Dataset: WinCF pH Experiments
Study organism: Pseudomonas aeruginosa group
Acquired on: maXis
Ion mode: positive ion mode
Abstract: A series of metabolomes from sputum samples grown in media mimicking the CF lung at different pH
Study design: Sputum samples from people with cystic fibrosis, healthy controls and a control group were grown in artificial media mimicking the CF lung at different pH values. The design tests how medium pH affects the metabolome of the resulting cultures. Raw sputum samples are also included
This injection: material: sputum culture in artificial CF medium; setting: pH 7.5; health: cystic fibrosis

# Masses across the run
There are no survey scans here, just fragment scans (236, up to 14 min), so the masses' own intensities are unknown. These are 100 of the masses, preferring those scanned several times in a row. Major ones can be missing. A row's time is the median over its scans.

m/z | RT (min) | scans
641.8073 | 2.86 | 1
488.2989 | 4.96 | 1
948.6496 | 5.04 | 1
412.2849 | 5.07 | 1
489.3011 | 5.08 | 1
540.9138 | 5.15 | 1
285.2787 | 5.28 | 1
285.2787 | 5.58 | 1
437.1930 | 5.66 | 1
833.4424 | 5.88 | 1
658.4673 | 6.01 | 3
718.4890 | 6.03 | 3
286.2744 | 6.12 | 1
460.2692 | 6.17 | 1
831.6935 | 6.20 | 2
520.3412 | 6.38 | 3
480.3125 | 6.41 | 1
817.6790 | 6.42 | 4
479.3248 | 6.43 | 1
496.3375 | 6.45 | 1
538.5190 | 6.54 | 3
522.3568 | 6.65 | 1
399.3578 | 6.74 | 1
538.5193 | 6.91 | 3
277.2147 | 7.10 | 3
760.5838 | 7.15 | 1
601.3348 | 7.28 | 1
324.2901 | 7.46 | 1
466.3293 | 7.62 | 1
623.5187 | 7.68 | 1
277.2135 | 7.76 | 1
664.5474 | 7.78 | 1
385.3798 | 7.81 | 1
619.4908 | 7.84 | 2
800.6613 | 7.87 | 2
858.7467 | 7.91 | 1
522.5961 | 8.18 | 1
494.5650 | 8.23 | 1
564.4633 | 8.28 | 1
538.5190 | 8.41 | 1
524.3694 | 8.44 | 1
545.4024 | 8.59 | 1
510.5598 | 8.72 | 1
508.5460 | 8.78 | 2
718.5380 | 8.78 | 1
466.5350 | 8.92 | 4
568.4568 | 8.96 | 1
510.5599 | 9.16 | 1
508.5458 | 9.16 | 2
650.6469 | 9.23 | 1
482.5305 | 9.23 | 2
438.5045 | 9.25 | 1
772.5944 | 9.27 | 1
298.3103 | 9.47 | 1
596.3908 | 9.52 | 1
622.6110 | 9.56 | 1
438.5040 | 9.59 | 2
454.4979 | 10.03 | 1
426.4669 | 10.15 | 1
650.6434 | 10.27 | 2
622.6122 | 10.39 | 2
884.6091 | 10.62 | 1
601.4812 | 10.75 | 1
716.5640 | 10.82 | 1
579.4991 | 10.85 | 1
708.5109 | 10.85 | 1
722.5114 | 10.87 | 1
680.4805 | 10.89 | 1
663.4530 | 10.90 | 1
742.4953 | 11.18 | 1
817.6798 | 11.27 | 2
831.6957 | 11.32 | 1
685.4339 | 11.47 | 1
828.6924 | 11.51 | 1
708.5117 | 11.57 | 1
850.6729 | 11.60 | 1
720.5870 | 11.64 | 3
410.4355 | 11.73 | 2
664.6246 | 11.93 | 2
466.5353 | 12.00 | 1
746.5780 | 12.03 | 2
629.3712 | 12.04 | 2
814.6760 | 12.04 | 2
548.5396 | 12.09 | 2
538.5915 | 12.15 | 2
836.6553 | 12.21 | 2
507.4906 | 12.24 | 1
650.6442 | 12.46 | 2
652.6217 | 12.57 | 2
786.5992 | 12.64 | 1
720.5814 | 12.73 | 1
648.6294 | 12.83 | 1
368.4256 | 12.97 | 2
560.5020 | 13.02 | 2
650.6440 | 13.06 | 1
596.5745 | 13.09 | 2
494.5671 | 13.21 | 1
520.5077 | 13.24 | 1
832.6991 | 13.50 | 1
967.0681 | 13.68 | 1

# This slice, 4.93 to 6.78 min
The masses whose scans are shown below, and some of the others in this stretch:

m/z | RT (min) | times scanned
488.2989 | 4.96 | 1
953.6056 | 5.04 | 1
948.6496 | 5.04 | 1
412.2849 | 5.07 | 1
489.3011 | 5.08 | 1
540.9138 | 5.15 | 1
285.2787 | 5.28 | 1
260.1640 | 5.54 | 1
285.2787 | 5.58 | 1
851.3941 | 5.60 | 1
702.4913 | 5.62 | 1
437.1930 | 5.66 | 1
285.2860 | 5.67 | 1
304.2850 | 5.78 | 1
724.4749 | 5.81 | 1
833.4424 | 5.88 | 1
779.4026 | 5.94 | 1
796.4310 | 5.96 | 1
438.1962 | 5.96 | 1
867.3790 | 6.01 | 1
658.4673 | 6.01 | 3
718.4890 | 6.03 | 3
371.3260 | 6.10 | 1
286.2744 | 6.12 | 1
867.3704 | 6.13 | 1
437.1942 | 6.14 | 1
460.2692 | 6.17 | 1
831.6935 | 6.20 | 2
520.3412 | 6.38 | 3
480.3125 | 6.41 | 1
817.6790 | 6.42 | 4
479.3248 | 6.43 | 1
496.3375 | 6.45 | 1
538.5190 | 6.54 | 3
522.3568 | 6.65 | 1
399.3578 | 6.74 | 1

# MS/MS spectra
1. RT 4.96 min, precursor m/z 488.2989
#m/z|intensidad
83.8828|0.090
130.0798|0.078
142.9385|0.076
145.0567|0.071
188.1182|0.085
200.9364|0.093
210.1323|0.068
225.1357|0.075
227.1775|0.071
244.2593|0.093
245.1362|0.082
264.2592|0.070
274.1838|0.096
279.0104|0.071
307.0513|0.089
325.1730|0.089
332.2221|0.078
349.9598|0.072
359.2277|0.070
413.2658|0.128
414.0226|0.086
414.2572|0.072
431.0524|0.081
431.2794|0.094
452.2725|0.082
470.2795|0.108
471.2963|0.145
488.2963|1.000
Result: Tentative composition C26H43NNaO6+.

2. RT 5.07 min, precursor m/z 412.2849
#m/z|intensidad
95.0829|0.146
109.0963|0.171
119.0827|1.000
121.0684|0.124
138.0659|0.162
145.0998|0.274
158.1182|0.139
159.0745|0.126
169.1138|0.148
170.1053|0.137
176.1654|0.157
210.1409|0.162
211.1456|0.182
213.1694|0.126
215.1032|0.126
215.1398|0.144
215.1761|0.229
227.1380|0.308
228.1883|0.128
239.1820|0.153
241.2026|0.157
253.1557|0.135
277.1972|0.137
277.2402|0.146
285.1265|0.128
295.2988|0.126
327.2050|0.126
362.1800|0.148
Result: Tentative composition C26H38NO3+. Much of the strong signal is not assigned to this ion.

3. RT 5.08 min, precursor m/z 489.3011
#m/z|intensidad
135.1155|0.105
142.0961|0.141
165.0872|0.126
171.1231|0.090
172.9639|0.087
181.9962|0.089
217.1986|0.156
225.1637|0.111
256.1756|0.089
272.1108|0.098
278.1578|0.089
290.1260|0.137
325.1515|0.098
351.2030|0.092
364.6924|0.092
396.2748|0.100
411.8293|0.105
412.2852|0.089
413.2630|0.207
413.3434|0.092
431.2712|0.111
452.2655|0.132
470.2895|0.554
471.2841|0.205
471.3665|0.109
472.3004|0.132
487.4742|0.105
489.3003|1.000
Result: Tentative composition C26H43NNaO6+. The selected precursor is its M+1 isotope peak.

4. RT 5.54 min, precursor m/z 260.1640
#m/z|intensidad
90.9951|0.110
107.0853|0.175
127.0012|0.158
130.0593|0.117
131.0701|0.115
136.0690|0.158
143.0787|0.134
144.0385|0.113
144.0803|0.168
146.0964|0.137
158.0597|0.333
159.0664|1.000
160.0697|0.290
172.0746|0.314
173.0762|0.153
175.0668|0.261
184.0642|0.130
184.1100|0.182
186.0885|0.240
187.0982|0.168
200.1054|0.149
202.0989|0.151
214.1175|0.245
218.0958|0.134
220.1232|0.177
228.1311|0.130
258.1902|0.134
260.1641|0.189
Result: Likely formula C16H21NO2 ([M+H]+, ion C16H22NO2+). Much of the strong signal is not assigned to this ion.

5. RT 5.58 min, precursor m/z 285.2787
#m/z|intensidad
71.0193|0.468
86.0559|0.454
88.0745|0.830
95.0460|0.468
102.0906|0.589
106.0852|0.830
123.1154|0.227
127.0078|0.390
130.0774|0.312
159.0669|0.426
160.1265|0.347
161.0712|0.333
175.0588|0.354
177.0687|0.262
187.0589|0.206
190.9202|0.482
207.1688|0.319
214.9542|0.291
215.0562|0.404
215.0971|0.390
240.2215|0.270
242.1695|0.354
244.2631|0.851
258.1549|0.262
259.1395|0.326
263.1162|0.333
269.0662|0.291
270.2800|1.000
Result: Tentative composition C18H37O2+. Much of the strong signal is not assigned to this ion.

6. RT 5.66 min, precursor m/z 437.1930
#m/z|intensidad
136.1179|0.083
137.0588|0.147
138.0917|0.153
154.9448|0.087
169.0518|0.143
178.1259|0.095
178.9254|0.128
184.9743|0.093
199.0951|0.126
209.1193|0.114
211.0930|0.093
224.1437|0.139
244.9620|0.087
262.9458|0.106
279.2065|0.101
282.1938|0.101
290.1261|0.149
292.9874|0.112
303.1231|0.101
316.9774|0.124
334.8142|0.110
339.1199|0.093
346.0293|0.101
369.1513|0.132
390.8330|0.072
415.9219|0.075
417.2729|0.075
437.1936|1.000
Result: Tentative composition C24H30NaO6+. A better scan would help confirm this.

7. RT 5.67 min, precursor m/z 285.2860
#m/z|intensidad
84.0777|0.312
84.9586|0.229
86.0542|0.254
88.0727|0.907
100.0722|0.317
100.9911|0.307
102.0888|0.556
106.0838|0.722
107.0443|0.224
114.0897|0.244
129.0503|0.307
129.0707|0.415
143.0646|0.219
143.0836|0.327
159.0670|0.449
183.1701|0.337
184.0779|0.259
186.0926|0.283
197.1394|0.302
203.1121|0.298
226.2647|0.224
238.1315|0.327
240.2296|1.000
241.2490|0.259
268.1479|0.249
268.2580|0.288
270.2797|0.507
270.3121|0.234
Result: Precursor loses NH3 to 268.2580. Formula: undetermined. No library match.

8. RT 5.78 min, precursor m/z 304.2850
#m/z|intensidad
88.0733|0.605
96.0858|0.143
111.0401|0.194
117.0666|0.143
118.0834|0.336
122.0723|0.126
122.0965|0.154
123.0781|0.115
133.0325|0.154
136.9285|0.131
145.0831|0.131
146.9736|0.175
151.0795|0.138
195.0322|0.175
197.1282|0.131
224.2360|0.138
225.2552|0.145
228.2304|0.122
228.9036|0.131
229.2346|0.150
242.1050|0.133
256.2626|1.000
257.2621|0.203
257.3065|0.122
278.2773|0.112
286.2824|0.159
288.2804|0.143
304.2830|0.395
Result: Tentative composition C17H38NO3+. Much of the strong signal is not assigned to this ion.

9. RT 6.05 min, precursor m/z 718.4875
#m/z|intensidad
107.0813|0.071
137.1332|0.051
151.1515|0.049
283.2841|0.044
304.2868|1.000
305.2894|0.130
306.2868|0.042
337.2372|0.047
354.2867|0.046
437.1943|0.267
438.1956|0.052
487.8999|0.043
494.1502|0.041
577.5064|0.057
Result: Small ions: 137.1332 C10H17+, 107.0813 C3H11N2O2+. Formula: undetermined. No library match.

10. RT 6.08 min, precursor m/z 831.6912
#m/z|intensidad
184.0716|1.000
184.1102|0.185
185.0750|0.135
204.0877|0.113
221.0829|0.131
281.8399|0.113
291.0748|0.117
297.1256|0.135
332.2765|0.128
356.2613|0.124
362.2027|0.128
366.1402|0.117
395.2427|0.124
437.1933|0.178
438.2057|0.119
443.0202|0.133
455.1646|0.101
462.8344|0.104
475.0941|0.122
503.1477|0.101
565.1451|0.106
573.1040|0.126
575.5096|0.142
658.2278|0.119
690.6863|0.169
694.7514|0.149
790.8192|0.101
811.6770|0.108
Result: Tentative composition C47H96N2O7P+. A better scan would help confirm this.

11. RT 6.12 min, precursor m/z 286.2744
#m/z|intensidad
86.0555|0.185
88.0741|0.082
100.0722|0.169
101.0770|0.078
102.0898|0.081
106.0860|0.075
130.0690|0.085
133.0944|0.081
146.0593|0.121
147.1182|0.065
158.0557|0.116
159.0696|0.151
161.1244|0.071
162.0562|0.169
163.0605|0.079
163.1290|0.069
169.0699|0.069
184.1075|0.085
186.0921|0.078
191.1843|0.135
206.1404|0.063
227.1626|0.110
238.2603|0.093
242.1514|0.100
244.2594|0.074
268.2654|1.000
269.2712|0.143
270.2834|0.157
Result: Ion formula C17H36NO2+; adduct and structure open.

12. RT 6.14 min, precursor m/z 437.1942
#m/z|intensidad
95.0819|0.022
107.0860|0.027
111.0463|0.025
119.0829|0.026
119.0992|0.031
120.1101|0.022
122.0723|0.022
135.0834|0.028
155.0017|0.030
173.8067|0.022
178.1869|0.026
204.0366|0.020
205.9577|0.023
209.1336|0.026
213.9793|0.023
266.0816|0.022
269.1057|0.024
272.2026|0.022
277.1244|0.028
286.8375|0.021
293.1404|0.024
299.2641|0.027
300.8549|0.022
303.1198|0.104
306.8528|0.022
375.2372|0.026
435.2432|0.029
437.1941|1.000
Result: Tentative composition C24H30NaO6+.

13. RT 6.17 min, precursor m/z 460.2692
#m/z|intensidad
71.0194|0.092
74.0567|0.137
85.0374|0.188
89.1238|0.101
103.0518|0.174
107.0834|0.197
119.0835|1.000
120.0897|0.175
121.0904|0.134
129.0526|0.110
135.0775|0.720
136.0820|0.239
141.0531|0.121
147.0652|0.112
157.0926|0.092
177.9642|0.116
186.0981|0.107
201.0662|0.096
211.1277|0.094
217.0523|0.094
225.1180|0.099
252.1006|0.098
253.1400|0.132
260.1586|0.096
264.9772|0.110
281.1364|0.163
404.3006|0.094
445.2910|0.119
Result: Tentative composition C26H38NO6+. A better scan would help confirm this. Much of the strong signal is not assigned to this ion.

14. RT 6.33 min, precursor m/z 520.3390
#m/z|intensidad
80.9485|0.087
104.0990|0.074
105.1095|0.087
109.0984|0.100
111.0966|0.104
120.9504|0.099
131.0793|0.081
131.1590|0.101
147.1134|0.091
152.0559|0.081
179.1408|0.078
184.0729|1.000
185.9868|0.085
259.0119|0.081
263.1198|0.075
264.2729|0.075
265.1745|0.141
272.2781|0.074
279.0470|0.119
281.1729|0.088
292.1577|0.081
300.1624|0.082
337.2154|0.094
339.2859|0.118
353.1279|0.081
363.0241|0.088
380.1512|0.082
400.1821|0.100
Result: Likely formula C26H50NO7P ([M+H]+, ion C26H51NO7P+). Estimated probability 0.82. Likely class: Glycerophospholipids.
Peak assignments: 337.2154 C16H34O5P+ (loss of C10H17NO2); 281.1729 C16H25O4+

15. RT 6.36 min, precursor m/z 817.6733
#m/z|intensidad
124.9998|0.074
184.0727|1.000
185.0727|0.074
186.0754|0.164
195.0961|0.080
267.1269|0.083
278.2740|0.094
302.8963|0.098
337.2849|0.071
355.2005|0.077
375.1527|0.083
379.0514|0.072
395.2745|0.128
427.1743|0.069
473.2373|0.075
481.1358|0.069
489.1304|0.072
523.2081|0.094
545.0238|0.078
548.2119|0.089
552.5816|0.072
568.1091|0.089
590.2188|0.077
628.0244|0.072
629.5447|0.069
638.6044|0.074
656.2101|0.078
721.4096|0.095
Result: A weak lead: PC O-38:2, C46H90NO7P, [M+NH4]+. A better scan would help confirm this. Estimated probability 0.68.
Peak assignments: 638.6044 C40H80NO4+ (loss of C6H14NO3P); 124.9998 C2H6O4P+

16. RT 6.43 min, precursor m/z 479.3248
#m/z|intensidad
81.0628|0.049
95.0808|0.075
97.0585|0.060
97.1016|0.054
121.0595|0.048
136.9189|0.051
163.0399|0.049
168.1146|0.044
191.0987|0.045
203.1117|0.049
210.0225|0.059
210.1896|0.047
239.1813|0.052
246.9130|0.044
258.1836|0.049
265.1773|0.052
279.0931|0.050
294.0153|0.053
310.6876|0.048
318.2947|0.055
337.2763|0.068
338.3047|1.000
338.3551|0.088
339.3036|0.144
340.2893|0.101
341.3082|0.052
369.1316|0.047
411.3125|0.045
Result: Precursor loses C2H8NO4P to 338.3047. Small ions: 97.1016 C7H13+. Formula: undetermined. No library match.

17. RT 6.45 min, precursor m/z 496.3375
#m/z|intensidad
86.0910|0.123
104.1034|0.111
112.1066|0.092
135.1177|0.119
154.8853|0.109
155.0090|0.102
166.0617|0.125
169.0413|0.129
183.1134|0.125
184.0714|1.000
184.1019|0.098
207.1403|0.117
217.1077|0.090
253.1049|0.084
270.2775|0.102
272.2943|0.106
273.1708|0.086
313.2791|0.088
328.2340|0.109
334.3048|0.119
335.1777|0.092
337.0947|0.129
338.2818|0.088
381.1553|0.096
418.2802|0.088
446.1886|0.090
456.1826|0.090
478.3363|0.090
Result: Tentative composition C24H51NO7P+.

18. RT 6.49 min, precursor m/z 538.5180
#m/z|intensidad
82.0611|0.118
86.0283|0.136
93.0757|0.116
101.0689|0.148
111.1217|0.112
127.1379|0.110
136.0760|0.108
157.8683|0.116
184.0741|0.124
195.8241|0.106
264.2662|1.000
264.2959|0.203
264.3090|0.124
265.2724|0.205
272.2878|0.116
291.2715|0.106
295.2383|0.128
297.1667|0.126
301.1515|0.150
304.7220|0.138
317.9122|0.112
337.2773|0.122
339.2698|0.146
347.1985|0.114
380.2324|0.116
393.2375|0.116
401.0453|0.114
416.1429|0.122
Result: Tentative composition C34H68NO3+. Much of the strong signal is not assigned to this ion.

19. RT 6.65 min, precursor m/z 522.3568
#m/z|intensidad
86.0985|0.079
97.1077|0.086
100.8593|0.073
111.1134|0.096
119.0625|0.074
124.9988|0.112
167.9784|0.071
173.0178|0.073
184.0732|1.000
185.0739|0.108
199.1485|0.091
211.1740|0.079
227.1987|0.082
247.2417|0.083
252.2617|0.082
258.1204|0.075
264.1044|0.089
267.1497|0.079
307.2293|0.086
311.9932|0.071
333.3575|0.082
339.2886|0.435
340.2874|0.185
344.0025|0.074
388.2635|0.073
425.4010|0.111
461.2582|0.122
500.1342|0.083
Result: Tentative composition C26H53NO7P+. Estimated probability 0.81. Likely class: Glycerophospholipids.
Peak assignments: 339.2886 C21H39O3+ (loss of C5H14NO4P); 247.2417 C18H31+; 199.1485 C15H19+; 124.9988 C2H6O4P+

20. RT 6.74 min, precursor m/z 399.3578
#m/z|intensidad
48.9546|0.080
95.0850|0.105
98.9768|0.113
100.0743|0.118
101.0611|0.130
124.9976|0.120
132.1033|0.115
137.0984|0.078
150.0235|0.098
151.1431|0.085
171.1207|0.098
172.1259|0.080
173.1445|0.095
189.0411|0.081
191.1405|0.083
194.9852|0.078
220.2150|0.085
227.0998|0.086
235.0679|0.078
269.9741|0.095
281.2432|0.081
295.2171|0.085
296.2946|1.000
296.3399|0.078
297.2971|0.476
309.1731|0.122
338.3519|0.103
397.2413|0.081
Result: Likely formula C23H46N2O3 ([M+H]+, ion C23H47N2O3+).

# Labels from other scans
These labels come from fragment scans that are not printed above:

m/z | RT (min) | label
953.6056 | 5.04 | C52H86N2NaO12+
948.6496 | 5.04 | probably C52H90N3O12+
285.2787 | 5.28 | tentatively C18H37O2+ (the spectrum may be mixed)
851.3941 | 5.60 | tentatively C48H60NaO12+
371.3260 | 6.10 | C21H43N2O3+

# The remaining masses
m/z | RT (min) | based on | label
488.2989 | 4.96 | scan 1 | tentatively C26H43NNaO6+
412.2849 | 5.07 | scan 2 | tentatively C26H38NO3+ (the spectrum may be mixed)
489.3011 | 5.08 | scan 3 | perhaps an isotope peak of C26H43NNaO6+
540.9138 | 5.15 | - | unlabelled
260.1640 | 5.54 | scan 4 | probably C16H21NO2 [M+H]+ (the spectrum may be mixed)
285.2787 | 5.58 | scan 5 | tentatively C18H37O2+ (the spectrum may be mixed)
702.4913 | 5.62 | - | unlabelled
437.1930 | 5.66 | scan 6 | tentatively C24H30NaO6+
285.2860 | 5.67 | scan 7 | unlabelled
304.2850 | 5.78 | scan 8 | tentatively C17H38NO3+ (the spectrum may be mixed)
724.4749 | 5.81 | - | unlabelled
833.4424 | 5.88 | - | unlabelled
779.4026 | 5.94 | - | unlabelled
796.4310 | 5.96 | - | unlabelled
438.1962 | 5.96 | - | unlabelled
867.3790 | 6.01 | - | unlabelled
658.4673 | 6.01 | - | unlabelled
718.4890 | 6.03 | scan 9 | unlabelled
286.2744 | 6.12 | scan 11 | probably C17H36NO2+
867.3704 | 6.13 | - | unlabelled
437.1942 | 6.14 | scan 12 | tentatively C24H30NaO6+
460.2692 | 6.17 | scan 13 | tentatively C26H38NO6+ (the spectrum may be mixed)
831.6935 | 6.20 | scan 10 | tentatively C47H96N2O7P+
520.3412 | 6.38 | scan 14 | probably C26H50NO7P [M+H]+
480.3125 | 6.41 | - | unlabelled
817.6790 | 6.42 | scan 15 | tentatively PC O-38:2, C46H90NO7P [M+NH4]+
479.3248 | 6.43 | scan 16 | unlabelled
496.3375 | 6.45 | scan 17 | tentatively C24H51NO7P+
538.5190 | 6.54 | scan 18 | tentatively C34H68NO3+ (the spectrum may be mixed)
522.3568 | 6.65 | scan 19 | tentatively C26H53NO7P+
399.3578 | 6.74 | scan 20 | probably C23H46N2O3 [M+H]+